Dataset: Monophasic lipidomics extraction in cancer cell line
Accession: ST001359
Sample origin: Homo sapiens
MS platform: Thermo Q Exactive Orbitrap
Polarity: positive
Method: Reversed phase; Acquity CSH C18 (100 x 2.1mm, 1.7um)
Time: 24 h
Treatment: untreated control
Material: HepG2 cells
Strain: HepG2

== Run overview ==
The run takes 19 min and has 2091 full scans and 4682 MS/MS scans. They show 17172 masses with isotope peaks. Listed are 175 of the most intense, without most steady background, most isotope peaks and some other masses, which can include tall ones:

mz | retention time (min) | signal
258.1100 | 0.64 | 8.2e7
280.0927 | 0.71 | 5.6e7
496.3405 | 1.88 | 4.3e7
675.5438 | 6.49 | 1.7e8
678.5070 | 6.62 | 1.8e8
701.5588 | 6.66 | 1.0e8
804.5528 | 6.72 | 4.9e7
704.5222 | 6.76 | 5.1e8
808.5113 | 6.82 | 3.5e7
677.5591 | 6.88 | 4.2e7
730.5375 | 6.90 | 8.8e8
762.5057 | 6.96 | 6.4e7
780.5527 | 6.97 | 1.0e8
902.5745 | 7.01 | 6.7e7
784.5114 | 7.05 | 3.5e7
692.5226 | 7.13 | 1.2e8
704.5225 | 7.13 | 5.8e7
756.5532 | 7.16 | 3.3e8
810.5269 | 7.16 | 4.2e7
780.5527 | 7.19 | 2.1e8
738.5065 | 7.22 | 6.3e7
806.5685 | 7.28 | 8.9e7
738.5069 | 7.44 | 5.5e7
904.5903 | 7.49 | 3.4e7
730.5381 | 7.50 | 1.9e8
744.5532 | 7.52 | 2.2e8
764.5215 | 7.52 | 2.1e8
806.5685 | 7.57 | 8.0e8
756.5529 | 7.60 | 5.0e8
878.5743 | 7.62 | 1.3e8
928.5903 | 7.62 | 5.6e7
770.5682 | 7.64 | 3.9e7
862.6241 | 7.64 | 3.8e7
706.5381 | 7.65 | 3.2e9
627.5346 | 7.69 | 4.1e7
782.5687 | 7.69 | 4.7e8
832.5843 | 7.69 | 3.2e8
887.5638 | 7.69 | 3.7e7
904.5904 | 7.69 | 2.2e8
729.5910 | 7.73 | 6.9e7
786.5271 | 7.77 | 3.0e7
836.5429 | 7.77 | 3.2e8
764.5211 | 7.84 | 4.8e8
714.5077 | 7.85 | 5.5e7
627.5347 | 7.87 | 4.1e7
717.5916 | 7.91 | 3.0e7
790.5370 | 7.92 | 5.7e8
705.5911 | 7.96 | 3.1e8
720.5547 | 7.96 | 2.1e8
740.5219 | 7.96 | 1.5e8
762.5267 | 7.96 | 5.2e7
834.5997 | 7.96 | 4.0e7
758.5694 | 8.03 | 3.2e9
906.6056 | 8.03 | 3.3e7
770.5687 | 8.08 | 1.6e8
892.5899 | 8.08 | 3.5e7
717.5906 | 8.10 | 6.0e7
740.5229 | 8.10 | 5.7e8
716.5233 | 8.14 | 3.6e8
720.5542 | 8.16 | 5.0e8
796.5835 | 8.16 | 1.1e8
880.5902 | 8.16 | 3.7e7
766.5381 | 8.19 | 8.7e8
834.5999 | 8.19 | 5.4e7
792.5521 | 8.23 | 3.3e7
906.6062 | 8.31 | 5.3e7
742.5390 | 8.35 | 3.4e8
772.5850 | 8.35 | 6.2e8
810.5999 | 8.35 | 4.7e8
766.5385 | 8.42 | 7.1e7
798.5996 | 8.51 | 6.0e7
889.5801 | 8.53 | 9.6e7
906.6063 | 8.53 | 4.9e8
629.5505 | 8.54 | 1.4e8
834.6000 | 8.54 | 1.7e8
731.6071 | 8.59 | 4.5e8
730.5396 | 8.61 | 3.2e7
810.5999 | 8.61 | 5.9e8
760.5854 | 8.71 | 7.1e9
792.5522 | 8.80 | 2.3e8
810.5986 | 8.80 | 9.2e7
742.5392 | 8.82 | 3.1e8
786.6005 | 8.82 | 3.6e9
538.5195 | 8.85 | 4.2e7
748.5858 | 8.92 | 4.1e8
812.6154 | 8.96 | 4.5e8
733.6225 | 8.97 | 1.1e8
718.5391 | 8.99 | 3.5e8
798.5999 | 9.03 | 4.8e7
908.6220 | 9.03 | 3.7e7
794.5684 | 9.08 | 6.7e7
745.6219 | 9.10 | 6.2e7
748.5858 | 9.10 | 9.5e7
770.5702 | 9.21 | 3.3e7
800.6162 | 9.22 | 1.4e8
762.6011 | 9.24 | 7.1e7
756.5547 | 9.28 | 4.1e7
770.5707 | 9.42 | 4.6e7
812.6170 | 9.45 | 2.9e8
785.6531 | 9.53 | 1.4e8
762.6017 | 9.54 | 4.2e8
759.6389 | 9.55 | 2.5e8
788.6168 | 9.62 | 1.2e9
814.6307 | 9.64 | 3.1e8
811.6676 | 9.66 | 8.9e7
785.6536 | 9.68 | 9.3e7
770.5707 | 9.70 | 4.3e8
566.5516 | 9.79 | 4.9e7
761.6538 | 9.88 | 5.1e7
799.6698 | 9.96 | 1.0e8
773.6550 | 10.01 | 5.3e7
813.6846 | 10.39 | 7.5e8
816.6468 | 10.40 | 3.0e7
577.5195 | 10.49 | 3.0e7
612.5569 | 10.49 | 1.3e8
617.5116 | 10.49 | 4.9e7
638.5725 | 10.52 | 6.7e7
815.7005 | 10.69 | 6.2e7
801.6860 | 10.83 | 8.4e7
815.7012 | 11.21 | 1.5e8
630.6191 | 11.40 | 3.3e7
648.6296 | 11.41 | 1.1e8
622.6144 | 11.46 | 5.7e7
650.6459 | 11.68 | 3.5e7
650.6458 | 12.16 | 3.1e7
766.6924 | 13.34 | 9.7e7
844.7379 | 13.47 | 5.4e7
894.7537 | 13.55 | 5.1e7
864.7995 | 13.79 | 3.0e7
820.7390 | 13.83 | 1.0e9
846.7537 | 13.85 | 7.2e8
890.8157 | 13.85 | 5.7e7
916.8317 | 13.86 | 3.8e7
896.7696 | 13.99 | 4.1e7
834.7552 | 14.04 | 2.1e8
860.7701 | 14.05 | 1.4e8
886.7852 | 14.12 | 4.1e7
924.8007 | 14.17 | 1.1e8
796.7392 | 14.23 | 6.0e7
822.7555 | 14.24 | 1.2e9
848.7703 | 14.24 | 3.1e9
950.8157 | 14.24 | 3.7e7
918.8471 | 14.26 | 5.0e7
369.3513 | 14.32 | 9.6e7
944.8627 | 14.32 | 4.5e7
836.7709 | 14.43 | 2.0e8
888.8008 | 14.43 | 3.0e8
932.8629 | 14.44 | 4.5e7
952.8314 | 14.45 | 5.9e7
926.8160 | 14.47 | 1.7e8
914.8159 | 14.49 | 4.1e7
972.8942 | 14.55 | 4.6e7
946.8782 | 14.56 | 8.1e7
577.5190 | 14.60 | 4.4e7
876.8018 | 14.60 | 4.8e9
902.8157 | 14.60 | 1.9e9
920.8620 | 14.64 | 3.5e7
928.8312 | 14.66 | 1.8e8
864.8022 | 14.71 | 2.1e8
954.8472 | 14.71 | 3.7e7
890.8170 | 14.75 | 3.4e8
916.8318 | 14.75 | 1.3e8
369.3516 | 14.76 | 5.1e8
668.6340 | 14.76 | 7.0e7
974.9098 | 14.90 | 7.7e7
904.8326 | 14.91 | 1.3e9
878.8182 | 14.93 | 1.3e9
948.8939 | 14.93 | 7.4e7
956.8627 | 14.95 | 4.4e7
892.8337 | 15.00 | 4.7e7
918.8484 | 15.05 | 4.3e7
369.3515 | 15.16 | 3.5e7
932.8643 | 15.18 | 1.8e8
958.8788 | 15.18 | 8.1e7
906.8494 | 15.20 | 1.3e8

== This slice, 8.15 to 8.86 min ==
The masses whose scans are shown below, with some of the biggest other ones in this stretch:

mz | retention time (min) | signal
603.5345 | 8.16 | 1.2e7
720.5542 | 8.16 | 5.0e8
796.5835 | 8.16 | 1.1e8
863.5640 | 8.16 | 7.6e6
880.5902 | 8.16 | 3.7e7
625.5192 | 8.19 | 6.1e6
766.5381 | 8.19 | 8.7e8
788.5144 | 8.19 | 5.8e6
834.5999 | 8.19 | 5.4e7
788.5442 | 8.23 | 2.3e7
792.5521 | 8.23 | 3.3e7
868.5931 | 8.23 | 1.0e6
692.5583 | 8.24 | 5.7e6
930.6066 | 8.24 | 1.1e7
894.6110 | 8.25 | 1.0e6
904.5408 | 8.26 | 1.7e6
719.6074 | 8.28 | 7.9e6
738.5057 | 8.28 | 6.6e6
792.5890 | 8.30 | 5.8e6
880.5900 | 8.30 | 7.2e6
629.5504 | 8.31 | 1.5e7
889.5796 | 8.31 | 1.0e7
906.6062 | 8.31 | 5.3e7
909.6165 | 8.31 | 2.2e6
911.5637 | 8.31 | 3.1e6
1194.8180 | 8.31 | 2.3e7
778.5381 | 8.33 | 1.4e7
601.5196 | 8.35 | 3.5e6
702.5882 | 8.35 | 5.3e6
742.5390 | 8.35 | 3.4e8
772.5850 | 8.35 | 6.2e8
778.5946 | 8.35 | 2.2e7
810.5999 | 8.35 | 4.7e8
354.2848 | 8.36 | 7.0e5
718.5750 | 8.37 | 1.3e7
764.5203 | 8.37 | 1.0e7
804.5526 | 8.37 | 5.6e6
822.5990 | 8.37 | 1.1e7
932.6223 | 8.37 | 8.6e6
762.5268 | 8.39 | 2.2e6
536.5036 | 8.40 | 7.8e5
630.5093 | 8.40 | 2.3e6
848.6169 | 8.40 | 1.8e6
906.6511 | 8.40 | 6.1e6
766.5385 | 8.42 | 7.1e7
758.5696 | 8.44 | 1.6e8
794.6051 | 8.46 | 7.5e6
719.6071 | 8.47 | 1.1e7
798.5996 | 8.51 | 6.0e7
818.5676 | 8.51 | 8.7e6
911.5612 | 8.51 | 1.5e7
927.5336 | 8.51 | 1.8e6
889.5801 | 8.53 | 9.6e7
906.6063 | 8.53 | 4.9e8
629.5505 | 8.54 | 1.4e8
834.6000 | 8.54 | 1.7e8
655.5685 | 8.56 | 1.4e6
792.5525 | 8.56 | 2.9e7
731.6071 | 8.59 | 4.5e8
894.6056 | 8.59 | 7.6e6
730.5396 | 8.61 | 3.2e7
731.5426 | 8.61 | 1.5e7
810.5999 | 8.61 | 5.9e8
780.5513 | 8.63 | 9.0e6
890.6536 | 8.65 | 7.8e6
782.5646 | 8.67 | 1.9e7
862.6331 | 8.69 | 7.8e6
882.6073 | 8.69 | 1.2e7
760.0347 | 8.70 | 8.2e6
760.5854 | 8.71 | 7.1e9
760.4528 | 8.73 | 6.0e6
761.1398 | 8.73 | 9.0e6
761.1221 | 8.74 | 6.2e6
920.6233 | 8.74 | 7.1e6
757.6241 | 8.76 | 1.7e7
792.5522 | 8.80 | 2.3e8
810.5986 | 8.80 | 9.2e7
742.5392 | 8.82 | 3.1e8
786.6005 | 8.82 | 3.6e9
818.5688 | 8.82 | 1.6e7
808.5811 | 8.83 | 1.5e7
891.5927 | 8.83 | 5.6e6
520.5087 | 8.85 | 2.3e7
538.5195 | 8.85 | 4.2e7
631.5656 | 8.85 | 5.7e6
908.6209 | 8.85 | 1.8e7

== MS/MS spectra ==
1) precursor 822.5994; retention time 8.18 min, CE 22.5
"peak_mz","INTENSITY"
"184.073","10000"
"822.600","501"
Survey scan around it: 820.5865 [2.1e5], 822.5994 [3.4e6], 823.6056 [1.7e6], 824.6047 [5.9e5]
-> Ion formula C47H85NO8P+; adduct and structure open. Estimated probability 1.00.

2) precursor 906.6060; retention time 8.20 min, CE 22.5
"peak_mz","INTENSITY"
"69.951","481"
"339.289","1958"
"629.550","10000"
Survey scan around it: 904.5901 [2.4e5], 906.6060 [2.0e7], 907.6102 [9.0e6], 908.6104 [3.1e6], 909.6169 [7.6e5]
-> Level 3: PI 38:3 | C47H85O13P | [M+NH4]+.

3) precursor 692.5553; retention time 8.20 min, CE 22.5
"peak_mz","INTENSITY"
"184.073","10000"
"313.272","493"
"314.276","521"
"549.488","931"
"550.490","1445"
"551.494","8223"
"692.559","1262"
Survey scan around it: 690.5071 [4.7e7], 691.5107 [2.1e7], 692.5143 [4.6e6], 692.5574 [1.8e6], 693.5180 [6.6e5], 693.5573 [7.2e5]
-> Likely the lipid PC O-30:0 (C38H78NO7P, [M+H]+). This scan alone may not settle the call. Estimated probability 0.80. The spectrum may be mixed.

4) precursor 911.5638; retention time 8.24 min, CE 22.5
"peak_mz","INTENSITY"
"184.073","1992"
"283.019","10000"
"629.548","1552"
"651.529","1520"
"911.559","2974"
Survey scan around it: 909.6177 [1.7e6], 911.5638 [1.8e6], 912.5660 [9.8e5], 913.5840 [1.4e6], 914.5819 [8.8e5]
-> Elutes with scan 2, and together they fit one molecule, C47H85O13P, as [M+NH4]+ there and [M+Na]+ here. [M+Na]+ of PI 38:3, C47H85O13P. Estimated probability 0.94.

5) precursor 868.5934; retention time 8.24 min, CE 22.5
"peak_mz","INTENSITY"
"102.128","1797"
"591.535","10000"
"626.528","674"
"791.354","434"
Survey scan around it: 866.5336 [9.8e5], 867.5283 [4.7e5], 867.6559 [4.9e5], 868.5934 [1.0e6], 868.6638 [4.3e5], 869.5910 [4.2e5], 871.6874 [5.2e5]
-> Ion formula C44H87NO13P+; adduct and structure open. Estimated probability 0.96. Likely class: Glycerophospholipids.

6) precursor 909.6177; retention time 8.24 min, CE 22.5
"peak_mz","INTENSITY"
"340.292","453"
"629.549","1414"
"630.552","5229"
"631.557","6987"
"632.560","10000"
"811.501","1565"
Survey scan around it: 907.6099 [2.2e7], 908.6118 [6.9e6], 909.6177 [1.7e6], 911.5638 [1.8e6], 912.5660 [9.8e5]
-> Ion formula C46H90N2O13P+; adduct and structure open. Another ion of the same compound would help confirm this. Estimated probability 0.94.

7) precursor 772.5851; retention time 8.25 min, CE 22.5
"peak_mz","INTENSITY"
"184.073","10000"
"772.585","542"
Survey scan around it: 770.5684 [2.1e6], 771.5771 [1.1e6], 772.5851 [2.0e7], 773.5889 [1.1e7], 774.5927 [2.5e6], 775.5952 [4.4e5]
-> Tentative composition C43H83NO8P+.

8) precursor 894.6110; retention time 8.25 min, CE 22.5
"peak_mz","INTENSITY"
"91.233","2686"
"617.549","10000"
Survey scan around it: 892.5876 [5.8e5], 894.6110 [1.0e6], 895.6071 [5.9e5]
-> Tentative composition C46H89NO13P+. This scan alone may not settle the call. Estimated probability 0.70.

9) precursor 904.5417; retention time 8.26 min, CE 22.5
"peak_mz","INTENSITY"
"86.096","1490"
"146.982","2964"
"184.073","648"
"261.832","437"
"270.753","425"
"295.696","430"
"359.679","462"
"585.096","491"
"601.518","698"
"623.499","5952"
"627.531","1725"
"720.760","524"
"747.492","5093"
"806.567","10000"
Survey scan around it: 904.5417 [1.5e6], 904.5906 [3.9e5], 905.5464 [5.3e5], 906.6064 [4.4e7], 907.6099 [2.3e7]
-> Mass differences fit H3PO4 to 806.567. Fragments with one fitting formula: 86.096 C5H12N+.

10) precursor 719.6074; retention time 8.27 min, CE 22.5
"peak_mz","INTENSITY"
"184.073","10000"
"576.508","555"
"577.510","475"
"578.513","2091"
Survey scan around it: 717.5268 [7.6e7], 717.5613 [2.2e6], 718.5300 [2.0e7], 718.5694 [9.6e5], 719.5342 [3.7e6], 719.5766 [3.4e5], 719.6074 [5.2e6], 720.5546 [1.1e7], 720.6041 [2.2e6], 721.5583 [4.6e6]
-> Lipid: SM 35:0;O2 (C40H83N2O6P, [M+H]+). Only the total of carbons and double bonds is known.

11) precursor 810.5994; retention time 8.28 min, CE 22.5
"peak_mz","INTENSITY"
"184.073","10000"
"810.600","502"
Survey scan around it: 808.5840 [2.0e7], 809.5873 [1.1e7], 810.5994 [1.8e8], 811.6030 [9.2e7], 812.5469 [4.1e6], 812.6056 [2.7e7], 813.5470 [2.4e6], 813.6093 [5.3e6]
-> [M+H]+ of PC 38:4, C46H84NO8P. Estimated probability 0.98.

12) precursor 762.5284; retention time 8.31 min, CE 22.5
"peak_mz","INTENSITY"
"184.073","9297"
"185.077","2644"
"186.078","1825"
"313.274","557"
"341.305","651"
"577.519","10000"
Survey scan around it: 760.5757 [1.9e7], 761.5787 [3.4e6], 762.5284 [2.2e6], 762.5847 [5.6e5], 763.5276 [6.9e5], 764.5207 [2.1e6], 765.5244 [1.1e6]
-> Fragments are those of a phosphatidylserine. Mass fits PS 34:1, C40H76NO10P, as [M+H]+. Only the total of carbons and double bonds is known.

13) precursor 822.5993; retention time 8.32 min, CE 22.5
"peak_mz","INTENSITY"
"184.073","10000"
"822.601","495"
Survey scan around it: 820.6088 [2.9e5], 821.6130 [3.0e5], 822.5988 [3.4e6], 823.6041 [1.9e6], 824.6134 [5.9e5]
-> Ion formula C47H85NO8P+; adduct and structure open. Estimated probability 1.00.

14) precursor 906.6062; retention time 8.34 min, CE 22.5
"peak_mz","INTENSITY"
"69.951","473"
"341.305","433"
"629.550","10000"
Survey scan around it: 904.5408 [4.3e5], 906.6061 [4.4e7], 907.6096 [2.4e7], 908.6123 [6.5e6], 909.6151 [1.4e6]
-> Lipid: PI 38:3 (C47H85O13P, [M+NH4]+). Sum composition; the individual chains are not resolved.

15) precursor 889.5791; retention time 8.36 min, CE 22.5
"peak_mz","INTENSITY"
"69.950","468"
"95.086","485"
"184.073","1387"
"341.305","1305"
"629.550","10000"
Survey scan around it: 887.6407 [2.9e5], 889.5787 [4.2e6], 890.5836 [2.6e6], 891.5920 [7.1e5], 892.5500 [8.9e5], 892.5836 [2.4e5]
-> Elutes with scan 2, and together they fit one molecule, C47H85O13P, as [M+NH4]+ there and [M+H]+ here. That would make the ion C47H86O13P+.

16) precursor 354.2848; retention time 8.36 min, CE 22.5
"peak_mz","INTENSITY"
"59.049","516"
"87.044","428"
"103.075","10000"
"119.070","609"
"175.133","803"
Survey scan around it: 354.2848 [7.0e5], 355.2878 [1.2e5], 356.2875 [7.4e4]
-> Fragment formulas: 175.133 C9H19O3+, 119.070 C5H11O3+, 103.075 C5H11O2+, 87.044 C4H7O2+, 59.049 C3H7O+. C17H40NO6+; most likely C17H36O6 as [M+NH4]+. No structure assigned. Estimated probability 0.94.
Ranked candidates for C17H36O6 [M+NH4]+:
CCCCOCCOCCOCOCCOCCOCCCC, p=24%
none of these, p=76%

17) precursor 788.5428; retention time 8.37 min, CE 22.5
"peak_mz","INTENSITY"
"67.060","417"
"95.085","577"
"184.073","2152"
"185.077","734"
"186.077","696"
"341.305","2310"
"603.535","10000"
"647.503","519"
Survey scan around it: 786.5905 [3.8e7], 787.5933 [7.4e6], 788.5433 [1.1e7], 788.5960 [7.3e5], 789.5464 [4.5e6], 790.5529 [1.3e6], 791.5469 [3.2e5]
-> Peaks explained: 603.535 C39H71O4+, 341.305 C21H41O3+. PS 36:2, C42H78NO10P, [M+H]+; phosphatidylserine by its class-specific fragments. Only the total of carbons and double bonds is known.

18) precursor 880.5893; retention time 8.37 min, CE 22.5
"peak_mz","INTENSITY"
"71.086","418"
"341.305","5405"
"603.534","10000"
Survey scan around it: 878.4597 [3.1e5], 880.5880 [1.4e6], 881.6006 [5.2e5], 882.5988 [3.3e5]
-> PI 36:2, C45H83O13P, [M+NH4]+; phosphatidylinositol by its class-specific fragments.

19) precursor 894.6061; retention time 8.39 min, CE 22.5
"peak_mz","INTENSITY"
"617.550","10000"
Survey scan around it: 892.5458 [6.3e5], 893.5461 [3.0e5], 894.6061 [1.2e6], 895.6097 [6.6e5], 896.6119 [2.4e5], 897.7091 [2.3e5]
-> PI 37:2, C46H85O13P, [M+NH4]+; phosphatidylinositol by its class-specific fragments. Only the total of carbons and double bonds is known.

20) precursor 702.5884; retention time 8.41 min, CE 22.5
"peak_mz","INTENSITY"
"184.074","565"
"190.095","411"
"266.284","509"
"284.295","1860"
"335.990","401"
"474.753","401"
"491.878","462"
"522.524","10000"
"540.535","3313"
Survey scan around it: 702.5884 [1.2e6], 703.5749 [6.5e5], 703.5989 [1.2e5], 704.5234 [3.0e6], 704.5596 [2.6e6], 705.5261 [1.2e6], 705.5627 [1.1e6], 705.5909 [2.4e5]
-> Mass differences fit C6H10O5 to 540.535, C6H12O6 to 522.524. Fragment formulas: 540.535 C34H70NO3+, 522.524 C34H68NO2+, 284.295 C18H38NO+, 266.284 C18H36N+. Likely the lipid HexCer 34:0;O2 (C40H79NO8, [M+H]+). Estimated probability 0.72.

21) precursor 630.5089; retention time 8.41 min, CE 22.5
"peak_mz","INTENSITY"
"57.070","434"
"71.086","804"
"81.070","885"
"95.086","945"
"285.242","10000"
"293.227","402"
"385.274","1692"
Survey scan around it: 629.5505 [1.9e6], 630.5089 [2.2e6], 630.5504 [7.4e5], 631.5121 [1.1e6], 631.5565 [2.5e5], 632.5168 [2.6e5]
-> Tentative composition C39H68NO5+.

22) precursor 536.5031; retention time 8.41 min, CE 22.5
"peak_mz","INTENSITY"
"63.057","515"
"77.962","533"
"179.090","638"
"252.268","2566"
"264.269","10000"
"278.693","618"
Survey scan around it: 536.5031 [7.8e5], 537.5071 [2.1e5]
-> C34H66NO3+; most likely C34H65NO3 as [M+H]+. No structure assigned. Estimated probability 0.81. Likely class: Sphingolipids.

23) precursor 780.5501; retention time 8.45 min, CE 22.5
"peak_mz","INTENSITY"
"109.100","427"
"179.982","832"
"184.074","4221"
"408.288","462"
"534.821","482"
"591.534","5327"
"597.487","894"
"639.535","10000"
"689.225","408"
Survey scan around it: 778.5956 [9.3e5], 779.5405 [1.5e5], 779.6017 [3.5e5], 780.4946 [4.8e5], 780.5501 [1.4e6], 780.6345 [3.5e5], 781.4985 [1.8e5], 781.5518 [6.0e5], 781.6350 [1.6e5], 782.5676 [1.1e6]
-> Ion formula C44H79NO8P+; adduct and structure open. This scan alone may not settle the call. Estimated probability 0.92.

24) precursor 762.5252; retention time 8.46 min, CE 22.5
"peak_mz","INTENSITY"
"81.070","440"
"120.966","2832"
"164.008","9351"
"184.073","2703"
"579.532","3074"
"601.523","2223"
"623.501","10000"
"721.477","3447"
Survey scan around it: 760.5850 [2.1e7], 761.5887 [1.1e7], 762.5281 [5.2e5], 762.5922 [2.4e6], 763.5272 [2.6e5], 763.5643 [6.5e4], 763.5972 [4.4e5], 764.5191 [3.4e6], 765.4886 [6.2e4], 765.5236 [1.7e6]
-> Tentative composition C40H77NO10P+. This scan alone may not settle the call. The spectrum may be mixed.

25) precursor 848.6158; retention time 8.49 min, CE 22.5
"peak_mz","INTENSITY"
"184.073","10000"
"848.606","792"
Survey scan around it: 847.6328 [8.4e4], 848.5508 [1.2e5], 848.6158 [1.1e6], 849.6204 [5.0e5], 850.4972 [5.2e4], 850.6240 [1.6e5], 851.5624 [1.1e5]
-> Tentative composition C49H87NO8P+. Estimated probability 0.82.

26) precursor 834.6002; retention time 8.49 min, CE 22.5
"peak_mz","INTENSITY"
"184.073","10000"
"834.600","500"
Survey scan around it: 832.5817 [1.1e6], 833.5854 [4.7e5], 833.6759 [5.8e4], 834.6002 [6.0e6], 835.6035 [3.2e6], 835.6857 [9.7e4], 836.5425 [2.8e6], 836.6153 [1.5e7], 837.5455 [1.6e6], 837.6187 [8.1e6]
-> C48H85NO8P+; most likely C48H84NO8P as [M+H]+. No structure assigned. Estimated probability 0.87.

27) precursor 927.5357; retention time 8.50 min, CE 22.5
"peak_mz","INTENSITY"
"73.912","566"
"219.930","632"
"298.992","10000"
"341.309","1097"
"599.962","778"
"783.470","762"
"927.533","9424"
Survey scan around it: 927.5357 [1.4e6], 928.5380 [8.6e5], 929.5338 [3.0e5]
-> Likely the lipid PI 38:3 (C47H85O13P, [M+K]+). Another ion of the same compound would help confirm this. Estimated probability 0.90.

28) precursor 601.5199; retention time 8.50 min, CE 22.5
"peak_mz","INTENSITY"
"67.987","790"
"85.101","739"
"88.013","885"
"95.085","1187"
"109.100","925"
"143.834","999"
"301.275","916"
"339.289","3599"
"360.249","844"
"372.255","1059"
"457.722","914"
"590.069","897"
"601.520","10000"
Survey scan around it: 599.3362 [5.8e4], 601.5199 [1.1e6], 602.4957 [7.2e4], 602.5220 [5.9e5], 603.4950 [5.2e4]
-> Tentative composition C39H69O4+.

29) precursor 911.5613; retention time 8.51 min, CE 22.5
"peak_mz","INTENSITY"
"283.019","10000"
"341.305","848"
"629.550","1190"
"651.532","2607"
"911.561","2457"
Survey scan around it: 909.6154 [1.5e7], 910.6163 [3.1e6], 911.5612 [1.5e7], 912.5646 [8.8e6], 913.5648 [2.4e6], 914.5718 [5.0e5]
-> Comes out with scan 27, and together they fit one molecule, C47H85O13P, as [M+K]+ there and [M+Na]+ here. [M+Na]+ of PI 38:3, C47H85O13P. Estimated probability 0.96.

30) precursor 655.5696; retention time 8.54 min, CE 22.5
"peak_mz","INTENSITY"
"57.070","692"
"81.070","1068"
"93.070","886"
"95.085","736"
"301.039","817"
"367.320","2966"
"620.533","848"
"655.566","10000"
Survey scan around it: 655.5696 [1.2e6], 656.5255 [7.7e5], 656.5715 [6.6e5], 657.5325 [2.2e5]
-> Tentative composition C43H75O4+.

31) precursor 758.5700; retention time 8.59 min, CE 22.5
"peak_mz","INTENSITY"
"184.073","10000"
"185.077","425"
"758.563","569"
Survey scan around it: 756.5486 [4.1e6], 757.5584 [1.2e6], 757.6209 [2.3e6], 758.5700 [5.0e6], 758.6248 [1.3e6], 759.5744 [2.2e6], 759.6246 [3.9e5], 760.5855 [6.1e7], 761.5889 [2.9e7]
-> A weak lead: PC 34:2, C42H80NO8P, [M+H]+. Estimated probability 0.54.

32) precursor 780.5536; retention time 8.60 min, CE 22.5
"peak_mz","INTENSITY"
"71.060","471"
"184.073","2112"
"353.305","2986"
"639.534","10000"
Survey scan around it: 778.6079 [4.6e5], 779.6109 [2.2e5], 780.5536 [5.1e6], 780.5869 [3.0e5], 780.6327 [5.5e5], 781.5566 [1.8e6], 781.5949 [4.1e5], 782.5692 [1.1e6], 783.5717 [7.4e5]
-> Mass differences fit C2H8NO4P to 639.534. Ion formula C42H80NNaO8P+; adduct and structure open. Another ion of the same compound would help confirm this. Estimated probability 0.98.

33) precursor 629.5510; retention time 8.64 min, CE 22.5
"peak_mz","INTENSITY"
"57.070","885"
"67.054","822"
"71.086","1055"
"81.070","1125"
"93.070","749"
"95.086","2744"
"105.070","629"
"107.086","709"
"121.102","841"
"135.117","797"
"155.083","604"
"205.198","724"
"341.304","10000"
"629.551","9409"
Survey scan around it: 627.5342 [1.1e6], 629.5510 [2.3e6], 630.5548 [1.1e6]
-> Tentative composition C41H73O4+. Estimated probability 0.74.

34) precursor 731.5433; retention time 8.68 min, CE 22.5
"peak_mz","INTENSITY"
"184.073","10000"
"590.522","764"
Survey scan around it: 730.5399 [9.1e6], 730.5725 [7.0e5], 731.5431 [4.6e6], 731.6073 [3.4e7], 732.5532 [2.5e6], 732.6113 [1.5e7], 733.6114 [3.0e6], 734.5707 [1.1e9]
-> Ion formula C40H77NO8P+; adduct and structure open. What was isolated is the M+1 isotope of that ion. Estimated probability 0.97. The spectrum may be mixed.

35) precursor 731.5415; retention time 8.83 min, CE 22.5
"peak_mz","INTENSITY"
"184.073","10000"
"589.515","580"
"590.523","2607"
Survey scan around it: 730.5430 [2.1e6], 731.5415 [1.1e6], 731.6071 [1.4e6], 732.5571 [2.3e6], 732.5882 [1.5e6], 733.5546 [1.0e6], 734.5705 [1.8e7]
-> Ion formula C40H77NO8P+; adduct and structure open. What was isolated is the M+1 isotope of that ion. Estimated probability 0.95. The spectrum may be mixed.

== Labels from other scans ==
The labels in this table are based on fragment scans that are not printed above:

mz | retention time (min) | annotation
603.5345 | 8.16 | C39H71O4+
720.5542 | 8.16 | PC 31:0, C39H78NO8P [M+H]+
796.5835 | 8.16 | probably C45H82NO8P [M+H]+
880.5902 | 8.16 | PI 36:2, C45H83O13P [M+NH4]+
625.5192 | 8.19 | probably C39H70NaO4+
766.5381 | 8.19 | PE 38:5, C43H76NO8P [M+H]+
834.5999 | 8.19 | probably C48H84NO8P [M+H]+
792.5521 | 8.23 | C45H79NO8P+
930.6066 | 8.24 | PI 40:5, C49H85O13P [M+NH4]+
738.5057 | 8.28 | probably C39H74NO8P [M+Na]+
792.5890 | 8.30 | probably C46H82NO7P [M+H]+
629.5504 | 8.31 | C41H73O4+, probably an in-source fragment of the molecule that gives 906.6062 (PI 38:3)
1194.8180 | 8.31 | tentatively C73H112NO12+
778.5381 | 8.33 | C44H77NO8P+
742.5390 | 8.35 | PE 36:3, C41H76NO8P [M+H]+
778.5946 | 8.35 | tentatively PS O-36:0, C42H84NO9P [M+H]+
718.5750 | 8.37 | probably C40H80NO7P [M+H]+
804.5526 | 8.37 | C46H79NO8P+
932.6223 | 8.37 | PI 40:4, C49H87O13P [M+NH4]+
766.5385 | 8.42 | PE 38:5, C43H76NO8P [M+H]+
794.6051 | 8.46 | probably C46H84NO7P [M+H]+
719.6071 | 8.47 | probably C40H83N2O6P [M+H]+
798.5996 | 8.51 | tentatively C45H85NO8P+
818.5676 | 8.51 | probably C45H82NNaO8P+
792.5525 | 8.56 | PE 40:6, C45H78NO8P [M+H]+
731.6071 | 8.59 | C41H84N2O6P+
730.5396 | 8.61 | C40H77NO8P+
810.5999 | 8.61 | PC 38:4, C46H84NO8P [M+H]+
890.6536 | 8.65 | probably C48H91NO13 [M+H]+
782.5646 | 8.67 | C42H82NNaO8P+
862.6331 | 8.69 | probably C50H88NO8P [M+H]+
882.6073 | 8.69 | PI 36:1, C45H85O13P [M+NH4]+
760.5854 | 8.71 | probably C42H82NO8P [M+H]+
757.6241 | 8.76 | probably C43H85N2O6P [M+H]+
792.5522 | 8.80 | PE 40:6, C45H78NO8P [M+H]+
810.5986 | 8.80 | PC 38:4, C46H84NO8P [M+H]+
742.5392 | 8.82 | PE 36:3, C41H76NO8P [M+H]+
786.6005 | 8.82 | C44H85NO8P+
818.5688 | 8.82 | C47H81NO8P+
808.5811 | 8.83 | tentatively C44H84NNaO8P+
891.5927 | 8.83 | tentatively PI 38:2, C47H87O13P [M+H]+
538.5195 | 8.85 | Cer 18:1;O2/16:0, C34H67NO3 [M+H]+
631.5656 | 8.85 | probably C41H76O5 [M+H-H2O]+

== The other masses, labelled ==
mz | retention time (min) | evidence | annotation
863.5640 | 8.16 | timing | probably [M+H]+ of the molecule that gives 880.5902 (PI 36:2)
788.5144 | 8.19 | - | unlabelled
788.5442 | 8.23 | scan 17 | PS 36:2, C42H78NO10P [M+H]+
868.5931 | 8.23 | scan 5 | C44H87NO13P+
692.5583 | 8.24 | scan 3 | likely PC O-30:0, C38H78NO7P [M+H]+ (the spectrum may be mixed)
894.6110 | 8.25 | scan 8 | tentatively C46H89NO13P+
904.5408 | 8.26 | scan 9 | unlabelled
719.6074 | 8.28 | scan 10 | SM 35:0;O2, C40H83N2O6P [M+H]+
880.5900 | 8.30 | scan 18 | PI 36:2, C45H83O13P [M+NH4]+
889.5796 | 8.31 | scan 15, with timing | probably [M+H]+ of the molecule that gives 906.6062 (PI 38:3)
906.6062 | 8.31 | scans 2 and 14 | PI 38:3, C47H85O13P [M+NH4]+
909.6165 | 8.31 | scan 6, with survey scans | probably an isotope peak of 906.6062, and not the ion that its scan alone suggests
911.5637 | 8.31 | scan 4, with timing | probably [M+Na]+ of the molecule that gives 906.6062 (PI 38:3)
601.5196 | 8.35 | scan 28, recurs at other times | tentatively C39H69O4+ (perhaps background, or a peak's tail)
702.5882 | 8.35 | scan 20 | likely HexCer 34:0;O2, C40H79NO8 [M+H]+
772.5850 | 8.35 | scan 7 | tentatively C43H83NO8P+
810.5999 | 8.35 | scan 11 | PC 38:4, C46H84NO8P [M+H]+
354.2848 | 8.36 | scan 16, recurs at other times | probably C17H36O6 [M+NH4]+ (perhaps background, or a peak's tail)
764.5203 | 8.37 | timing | probably [M+Na]+ of the molecule that gives 742.5390 (PE 36:3)
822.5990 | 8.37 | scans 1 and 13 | C47H85NO8P+
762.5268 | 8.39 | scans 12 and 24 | PS 34:1, C40H76NO10P [M+H]+
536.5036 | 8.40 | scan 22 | probably C34H65NO3 [M+H]+
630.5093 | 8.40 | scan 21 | tentatively C39H68NO5+
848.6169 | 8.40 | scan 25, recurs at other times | tentatively C49H87NO8P+ (perhaps background, or a peak's tail)
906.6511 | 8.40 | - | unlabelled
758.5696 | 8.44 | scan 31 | tentatively PC 34:2, C42H80NO8P [M+H]+
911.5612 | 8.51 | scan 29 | PI 38:3, C47H85O13P [M+Na]+
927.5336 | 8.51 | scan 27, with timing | probably [M+K]+ of the molecule that gives 911.5612 (PI 38:3)
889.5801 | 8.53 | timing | probably [M+H]+ of the molecule that gives 911.5612 (PI 38:3)
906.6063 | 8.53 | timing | probably [M+NH4]+ of the molecule that gives 911.5612 (PI 38:3)
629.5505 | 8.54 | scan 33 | tentatively C41H73O4+
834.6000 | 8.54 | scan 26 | probably C48H84NO8P [M+H]+
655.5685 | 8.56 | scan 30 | tentatively C43H75O4+
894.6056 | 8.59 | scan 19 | PI 37:2, C46H85O13P [M+NH4]+
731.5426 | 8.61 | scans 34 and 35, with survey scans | probably an isotope peak of 730.5396
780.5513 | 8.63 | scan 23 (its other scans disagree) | probably C44H79NO8P+
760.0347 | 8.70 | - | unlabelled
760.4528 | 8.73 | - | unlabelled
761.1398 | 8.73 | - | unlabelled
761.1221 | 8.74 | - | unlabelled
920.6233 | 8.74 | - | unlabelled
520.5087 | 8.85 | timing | probably [M+H-H2O]+ of the molecule that gives 538.5195 (Cer 18:1;O2/16:0)
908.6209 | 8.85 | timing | probably [M+NH4]+ of the molecule that gives 891.5927 (tentatively PI 38:2)

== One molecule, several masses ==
- At 8.16 min, 2 masses probably come from one molecule, PI 36:2 (C45H83O13P): 880.5902 [M+NH4]+ and 863.5640 [M+H]+.
- At 8.31 min, 4 masses probably come from one molecule, PI 38:3 (C47H85O13P): 906.6062 [M+NH4]+, 889.5796 [M+H]+, 911.5637 [M+Na]+ and 629.5504 fragment.
- At 8.35 min, 2 masses probably come from one molecule, PE 36:3 (C41H76NO8P): 742.5390 [M+H]+ and 764.5203 [M+Na]+.
- At 8.51 min, 4 masses probably come from one molecule, PI 38:3 (C47H85O13P): 911.5612 [M+Na]+, 889.5801 [M+H]+, 906.6063 [M+NH4]+ and 927.5336 [M+K]+.
- At 8.83 min, 2 masses probably come from one molecule, tentatively PI 38:2 (C47H87O13P): 891.5927 [M+H]+ and 908.6209 [M+NH4]+.
- At 8.85 min, 2 masses probably come from one molecule, Cer 18:1;O2/16:0 (C34H67NO3): 538.5195 [M+H]+ and 520.5087 [M+H-H2O]+.